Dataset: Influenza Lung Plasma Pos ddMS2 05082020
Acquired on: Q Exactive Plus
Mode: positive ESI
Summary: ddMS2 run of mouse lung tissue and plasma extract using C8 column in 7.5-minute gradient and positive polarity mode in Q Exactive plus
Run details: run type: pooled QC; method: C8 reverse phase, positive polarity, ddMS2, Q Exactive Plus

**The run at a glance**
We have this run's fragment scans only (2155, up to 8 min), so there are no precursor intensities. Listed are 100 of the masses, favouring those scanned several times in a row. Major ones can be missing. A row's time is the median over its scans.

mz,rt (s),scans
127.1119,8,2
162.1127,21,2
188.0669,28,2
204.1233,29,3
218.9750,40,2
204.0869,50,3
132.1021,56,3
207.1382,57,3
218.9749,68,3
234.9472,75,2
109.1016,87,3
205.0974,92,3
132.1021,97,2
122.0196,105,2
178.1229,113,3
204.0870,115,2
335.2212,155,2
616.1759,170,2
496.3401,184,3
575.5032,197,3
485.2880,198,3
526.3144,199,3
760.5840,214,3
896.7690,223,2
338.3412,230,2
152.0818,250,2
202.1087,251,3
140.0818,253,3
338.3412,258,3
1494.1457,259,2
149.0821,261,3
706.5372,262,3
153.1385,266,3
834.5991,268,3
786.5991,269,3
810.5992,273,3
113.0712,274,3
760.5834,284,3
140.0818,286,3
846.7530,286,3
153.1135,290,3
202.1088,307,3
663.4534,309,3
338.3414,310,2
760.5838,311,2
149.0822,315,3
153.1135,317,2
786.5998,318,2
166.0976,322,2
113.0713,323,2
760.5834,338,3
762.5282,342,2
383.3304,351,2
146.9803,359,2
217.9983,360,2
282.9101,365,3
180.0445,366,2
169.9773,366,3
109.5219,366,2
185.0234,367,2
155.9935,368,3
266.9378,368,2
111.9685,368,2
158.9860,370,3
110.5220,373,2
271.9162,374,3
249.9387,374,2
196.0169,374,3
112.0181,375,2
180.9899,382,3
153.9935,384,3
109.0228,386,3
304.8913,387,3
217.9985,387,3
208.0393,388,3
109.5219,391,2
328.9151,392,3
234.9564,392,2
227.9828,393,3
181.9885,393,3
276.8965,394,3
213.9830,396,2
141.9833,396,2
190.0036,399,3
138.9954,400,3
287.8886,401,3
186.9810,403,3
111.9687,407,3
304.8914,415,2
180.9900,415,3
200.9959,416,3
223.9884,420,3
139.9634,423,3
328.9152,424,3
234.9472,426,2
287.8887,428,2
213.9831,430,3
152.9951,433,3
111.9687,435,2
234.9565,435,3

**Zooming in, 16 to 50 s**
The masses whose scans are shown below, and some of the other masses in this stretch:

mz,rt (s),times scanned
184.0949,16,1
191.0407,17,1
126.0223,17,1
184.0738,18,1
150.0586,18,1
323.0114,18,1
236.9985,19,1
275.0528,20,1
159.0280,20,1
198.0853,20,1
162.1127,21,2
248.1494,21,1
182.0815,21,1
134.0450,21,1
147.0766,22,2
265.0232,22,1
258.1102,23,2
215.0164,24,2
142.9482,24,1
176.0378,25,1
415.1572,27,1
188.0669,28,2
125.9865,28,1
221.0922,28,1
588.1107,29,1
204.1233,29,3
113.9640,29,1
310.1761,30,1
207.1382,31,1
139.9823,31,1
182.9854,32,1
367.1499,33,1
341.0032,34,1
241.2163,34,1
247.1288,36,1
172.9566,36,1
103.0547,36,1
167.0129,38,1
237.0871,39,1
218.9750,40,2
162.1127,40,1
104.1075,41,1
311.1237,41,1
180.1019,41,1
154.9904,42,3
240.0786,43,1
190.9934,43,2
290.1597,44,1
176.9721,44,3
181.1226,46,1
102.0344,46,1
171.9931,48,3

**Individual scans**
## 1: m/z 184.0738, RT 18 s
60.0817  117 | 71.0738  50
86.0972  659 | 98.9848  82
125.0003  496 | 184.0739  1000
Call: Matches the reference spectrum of Phosphocholine. Formula C5H14NO4P, ion [M+H]+, structure [O-]P(=O)(O)OCC[N+](C)(C)C. Isomers are not excluded.
Peaks: 60.0817: C3H10N+ protonated trimethylamine; 86.0972: C5H12N+ (H3PO4 lost); 98.9848: H4O4P+ (C5H11N lost); 125.0003: C2H6O4P+ (C3H9N lost); 184.0739: C5H15NO4P+ precursor

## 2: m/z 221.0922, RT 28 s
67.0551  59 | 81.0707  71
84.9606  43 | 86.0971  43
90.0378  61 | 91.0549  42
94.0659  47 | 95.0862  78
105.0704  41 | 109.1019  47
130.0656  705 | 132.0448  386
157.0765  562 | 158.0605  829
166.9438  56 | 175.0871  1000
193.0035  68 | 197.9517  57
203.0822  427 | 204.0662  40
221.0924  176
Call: [M+H]+ of C11H12N2O3; best candidate, uncertain: Oxindolylalanine, NC(CC1C(=O)Nc2ccccc21)C(=O)O. Estimated probability 0.61.
Chance of each structure for C11H12N2O3 [M+H]+: Oxindolylalanine, NC(CC1C(=O)Nc2ccccc21)C(=O)O (61%); O=C(O)C1CC2c3ccccc3NOC2N1 (4%); 2-(3-amino-2-oxo-3,4-dihydro-1H-quinolin-4-yl)acetic acid, NC1C(=O)Nc2ccccc2C1CC(=O)O (4%); O=C(O)C1CC2(O)c3ccccc3NC2N1 (3%); not listed (28%)
Peaks: 67.0551: C5H7+; 81.0707: C6H9+; 91.0549: C7H7+; 94.0659: C6H8N+; 95.0862: C7H11+; 105.0704: C8H9+; 109.1019: C8H13+; 130.0656: C9H8N+ (C2H5NO3 lost); 132.0448: C8H6NO+ (C3H7NO2 lost); 157.0765: C10H9N2+ (CH2O2 + H2O lost); 158.0605: C10H8NO+ (CH5NO2 lost); 175.0871: C10H11N2O+ (CH2O2 lost); 203.0822: C11H11N2O2+ (H2O lost); 204.0662: C11H10NO3+ (NH3 lost); 221.0924: C11H13N2O3+ precursor

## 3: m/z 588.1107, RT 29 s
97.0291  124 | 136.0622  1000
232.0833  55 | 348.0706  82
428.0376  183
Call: Likely CCOC1OC(COP(=O)(O)OP(=O)(O)OCC2OC(n3cnc4c(N)ncnc43)C(O)C2O)C(O)C1O or a close isomer (C17H27N5O14P2, [M+H]+). Estimated probability 0.70.
Peaks: 97.0291: C5H5O2+

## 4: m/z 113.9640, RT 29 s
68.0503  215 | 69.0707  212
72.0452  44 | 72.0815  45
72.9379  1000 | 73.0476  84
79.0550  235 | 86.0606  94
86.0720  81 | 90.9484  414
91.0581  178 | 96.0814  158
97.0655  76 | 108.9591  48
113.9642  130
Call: Likely iron adduct ion: FeC2H4NO+. Estimated probability 0.97.

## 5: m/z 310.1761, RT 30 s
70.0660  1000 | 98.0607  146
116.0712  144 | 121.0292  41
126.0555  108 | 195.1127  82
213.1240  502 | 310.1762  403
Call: Likely Pro-Pro-Pro, O=C(O)C1CCCN1C(=O)C1CCCN1C(=O)C1CCCN1 or a close isomer (C15H23N3O4, [M+H]+). Estimated probability 0.79.
Peaks: 70.0660: C4H8N+; 98.0607: C5H8NO+; 116.0712: C5H10NO2+; 121.0292: C7H5O2+; 126.0555: C6H8NO2+; 213.1240: C10H17N2O3+ (C5H7NO lost); 310.1762: C15H24N3O4+ precursor

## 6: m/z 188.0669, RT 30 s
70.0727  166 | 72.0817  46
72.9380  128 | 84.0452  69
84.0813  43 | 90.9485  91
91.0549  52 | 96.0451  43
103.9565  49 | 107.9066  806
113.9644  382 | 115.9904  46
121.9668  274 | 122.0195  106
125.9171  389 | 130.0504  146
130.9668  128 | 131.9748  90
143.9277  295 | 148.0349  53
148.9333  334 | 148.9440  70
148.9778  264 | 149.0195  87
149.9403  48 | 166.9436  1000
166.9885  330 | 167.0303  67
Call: Ion formula C6H10N3O4+; adduct and structure open. This scan alone may not settle the call. Some main peaks are unassigned, so the spectrum may be mixed.

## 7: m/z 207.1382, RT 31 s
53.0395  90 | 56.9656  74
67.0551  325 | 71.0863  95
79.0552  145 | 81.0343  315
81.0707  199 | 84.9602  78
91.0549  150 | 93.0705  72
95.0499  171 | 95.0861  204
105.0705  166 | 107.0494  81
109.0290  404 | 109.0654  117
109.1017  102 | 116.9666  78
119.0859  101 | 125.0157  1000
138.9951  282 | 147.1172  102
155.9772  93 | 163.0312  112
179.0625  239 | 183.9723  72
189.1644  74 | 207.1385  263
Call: Best ion formula, uncertain: C13H19O2+. The call may need more than this one scan. Estimated probability 0.84.
Peaks: 53.0395: C4H5+; 67.0551: C5H7+; 71.0863: C5H11+; 79.0552: C6H7+; 81.0343: C5H5O+; 81.0707: C6H9+; 91.0549: C7H7+; 93.0705: C7H9+; 95.0499: C6H7O+; 95.0861: C7H11+; 105.0705: C8H9+; 107.0494: C7H7O+; 109.0290: C6H5O2+ (C7H14 lost); 109.0654: C7H9O+ (C6H10O lost); 109.1017: C8H13+ (C5H6O2 lost); 119.0859: C9H11+ (C4H8O2 lost); 147.1172: C11H15+ (C2H4O2 lost); 207.1385: C13H19O2+ precursor

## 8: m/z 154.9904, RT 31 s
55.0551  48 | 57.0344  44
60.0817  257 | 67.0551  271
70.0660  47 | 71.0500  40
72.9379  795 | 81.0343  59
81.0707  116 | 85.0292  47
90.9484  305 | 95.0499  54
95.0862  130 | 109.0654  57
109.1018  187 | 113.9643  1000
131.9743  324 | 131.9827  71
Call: Likely iron adduct ion: FeC4H7N2O+. Estimated probability 0.94.

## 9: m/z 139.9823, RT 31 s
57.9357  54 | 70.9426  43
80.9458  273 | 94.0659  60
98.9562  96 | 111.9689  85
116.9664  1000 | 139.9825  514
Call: Reads as inorganic or metal-containing ion. Estimated probability 0.80.

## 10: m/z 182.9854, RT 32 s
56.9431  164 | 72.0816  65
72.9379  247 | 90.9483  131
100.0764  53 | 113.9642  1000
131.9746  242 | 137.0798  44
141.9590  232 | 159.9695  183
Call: Reads as inorganic or metal-containing ion. Estimated probability 0.80.

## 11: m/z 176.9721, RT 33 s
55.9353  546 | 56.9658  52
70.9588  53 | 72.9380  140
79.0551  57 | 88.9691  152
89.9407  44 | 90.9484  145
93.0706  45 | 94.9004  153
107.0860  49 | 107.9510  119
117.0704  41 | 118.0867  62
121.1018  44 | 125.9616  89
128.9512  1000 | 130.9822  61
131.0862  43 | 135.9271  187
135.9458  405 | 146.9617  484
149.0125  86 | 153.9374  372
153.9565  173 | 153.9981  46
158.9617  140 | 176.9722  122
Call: Reads as inorganic or metal-containing ion. Estimated probability 0.80.

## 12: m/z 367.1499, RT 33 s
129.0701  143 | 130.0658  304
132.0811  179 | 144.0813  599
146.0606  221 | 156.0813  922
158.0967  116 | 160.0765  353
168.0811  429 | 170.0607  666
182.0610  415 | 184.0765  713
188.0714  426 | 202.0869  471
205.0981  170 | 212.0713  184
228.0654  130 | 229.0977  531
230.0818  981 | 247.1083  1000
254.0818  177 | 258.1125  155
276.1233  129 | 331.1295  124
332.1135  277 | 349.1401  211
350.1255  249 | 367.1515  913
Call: Possibly a dimer of the ion at 184.0765. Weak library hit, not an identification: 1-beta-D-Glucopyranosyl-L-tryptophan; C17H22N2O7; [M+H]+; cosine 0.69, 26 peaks. Candidate ion formulas, none certain: C17H23N2O7+ 0.91. The first would be C17H22N2O7 as [M+H]+. Under C17H23N2O7+: fragments: 350.1255 C17H20NO7+, 349.1401 C17H21N2O6+, 332.1135 C17H18NO6+, 331.1295 C17H19N2O5+, 254.0818 C15H12NO3+, 247.1083 C13H15N2O3+, 230.0818 C13H12NO3+, 229.0977 C13H13N2O2+, 205.0981 C11H13N2O2+, 202.0869 C12H12NO2+, 188.0714 C11H10NO2+, 184.0765 C12H10NO+, 182.0610 C12H8NO+, 170.0607 C11H8NO+, 168.0811 C12H10N+, 160.0765 C10H10NO+, 158.0967 C11H12N+, 156.0813 C11H10N+, 146.0606 C9H8NO+, 144.0813 C10H10N+, 132.0811 C9H10N+, 130.0658 C9H8N+, 129.0701 C10H9+. Mass differences fit NH3 to 350.1255, C6H10O5 to 205.0981.

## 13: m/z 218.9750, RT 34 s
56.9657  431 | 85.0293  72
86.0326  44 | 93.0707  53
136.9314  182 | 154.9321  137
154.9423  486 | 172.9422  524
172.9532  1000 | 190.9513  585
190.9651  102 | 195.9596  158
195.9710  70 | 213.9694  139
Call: Reads as inorganic or metal-containing ion. Estimated probability 0.80.

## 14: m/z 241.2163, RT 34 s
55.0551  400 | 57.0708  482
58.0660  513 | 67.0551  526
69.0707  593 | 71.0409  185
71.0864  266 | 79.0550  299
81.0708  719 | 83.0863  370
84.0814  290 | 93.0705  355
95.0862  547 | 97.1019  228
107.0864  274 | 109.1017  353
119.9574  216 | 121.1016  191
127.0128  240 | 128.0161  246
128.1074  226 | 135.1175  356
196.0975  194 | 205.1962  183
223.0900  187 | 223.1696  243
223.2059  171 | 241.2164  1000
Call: Mass differences fit H2O to 223.2059, 2 H2O to 205.1962. Fragments with one fitting formula: 109.1017 C8H13+, 97.1019 C7H13+, 95.0862 C7H11+, 83.0863 C6H11+, 81.0708 C6H9+, 71.0864 C5H11+, 69.0707 C5H9+, 67.0551 C5H7+, 57.0708 C4H9+, 55.0551 C4H7+.

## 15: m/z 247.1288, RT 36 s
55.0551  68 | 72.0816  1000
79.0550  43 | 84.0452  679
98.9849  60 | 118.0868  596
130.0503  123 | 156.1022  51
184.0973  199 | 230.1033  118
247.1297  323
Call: [M+H]+ of C10H18N2O5; best candidate, uncertain: gamma-glutamylvaline, CC(C)C(NC(=O)CCC(N)C(=O)O)C(=O)O. Estimated probability 0.70.
Chance of each structure for C10H18N2O5 [M+H]+: gamma-glutamylvaline, CC(C)C(NC(=O)CCC(N)C(=O)O)C(=O)O (70%); 2-amino-5-[[(1S)-1-carboxybutyl]amino]-5-oxopentanoic acid, CCCC(NC(=O)CCC(N)C(=O)O)C(=O)O (4%); not listed (26%)
Peaks: 55.0551: C4H7+; 72.0816: C4H10N+; 79.0550: C6H7+; 84.0452: C4H6NO+; 118.0868: C5H12NO2+; 130.0503: C5H8NO3+; 156.1022: C8H14NO2+ (C2H5NO3 lost); 184.0973: C9H14NO3+ (CH5NO2 lost); 230.1033: C10H16NO5+ (NH3 lost); 247.1297: C10H19N2O5+ precursor

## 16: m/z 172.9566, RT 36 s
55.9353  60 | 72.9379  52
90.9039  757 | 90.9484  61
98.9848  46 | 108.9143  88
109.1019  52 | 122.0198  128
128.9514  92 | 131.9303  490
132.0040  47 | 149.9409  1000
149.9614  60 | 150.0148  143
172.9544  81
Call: Reads as inorganic or metal-containing ion. Estimated probability 0.80.

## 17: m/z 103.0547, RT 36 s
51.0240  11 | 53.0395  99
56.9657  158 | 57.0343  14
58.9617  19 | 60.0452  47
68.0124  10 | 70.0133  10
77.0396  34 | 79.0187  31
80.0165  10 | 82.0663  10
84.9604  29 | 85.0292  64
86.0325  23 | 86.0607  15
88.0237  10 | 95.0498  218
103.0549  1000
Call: Ion formula C8H7+; adduct and structure open. This scan alone may not settle the call.

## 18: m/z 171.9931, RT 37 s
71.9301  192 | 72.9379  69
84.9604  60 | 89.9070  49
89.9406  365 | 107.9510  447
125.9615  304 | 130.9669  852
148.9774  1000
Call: Reads as inorganic or metal-containing ion. Estimated probability 0.80.

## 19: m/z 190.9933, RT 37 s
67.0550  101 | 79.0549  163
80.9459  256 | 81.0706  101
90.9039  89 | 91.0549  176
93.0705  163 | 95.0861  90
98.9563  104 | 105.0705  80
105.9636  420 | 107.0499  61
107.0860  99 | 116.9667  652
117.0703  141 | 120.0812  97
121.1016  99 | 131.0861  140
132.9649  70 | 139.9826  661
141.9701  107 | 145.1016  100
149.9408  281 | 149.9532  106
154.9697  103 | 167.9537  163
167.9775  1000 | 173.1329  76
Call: Reads as inorganic or metal-containing ion. Estimated probability 0.80.

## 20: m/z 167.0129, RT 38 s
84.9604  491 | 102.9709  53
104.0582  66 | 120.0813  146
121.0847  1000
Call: Reads as inorganic or metal-containing ion. This scan alone may not settle the call. Estimated probability 0.78.

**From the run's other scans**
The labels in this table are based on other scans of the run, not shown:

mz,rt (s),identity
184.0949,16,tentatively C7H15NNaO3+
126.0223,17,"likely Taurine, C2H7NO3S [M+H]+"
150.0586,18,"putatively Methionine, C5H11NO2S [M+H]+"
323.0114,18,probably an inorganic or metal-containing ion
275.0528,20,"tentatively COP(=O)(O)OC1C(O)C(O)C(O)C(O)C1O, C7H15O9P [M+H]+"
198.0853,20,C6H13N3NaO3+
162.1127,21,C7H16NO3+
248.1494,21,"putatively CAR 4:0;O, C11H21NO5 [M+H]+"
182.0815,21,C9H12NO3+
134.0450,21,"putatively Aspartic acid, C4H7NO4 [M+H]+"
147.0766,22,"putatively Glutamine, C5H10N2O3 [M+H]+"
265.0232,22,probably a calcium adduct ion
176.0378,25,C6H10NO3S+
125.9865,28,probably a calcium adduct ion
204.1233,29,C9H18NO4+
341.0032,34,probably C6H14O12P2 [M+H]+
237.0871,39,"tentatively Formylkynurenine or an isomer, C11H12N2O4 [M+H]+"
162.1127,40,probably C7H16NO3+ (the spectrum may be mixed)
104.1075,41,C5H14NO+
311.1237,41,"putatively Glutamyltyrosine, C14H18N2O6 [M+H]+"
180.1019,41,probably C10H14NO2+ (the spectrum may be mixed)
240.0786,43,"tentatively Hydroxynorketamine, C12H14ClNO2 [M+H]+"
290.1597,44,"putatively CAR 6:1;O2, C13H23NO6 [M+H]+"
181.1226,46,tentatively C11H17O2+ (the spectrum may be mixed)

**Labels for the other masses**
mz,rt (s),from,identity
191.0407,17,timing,probably [M+2Na-H]+ of the molecule that gives 147.0766 (putatively Glutamine)
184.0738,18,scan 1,"putatively Phosphocholine, C5H14NO4P [M+H]+"
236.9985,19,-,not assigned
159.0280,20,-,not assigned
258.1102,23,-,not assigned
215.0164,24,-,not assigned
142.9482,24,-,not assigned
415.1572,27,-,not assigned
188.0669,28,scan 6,probably C6H10N3O4+ (the spectrum may be mixed)
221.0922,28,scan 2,"tentatively Oxindolylalanine, C11H12N2O3 [M+H]+"
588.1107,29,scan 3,"likely CCOC1OC(COP(=O)(O)OP(=O)(O)OCC2OC(n3cnc4c(N)ncnc43)C(O)C2O)C(O)C1O or an isomer, C17H27N5O14P2 [M+H]+"
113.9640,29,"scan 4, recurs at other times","probably an iron adduct ion (perhaps background, or a peak's tail)"
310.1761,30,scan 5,"likely Pro-Pro-Pro or an isomer, C15H23N3O4 [M+H]+"
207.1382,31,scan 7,tentatively C13H19O2+
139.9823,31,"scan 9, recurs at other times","probably an inorganic or metal-containing ion (perhaps background, or a peak's tail)"
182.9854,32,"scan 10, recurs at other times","probably an inorganic or metal-containing ion (perhaps background, or a peak's tail)"
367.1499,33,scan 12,not assigned
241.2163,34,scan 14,not assigned
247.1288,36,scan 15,"tentatively gamma-glutamylvaline, C10H18N2O5 [M+H]+"
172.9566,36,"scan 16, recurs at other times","probably an inorganic or metal-containing ion (perhaps background, or a peak's tail)"
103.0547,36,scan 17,probably C8H7+
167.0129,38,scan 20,probably an inorganic or metal-containing ion
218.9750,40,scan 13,probably an inorganic or metal-containing ion
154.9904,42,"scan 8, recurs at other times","probably an iron adduct ion (perhaps background, or a peak's tail)"
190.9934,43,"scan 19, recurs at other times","probably an inorganic or metal-containing ion (perhaps background, or a peak's tail)"
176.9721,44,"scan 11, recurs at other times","probably an inorganic or metal-containing ion (perhaps background, or a peak's tail)"
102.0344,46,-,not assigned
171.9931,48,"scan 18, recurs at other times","probably an inorganic or metal-containing ion (perhaps background, or a peak's tail)"

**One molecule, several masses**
- At 22 s, 2 masses probably come from one molecule, putatively Glutamine (C5H10N2O3): 147.0766 [M+H]+ and 191.0407 [M+2Na-H]+.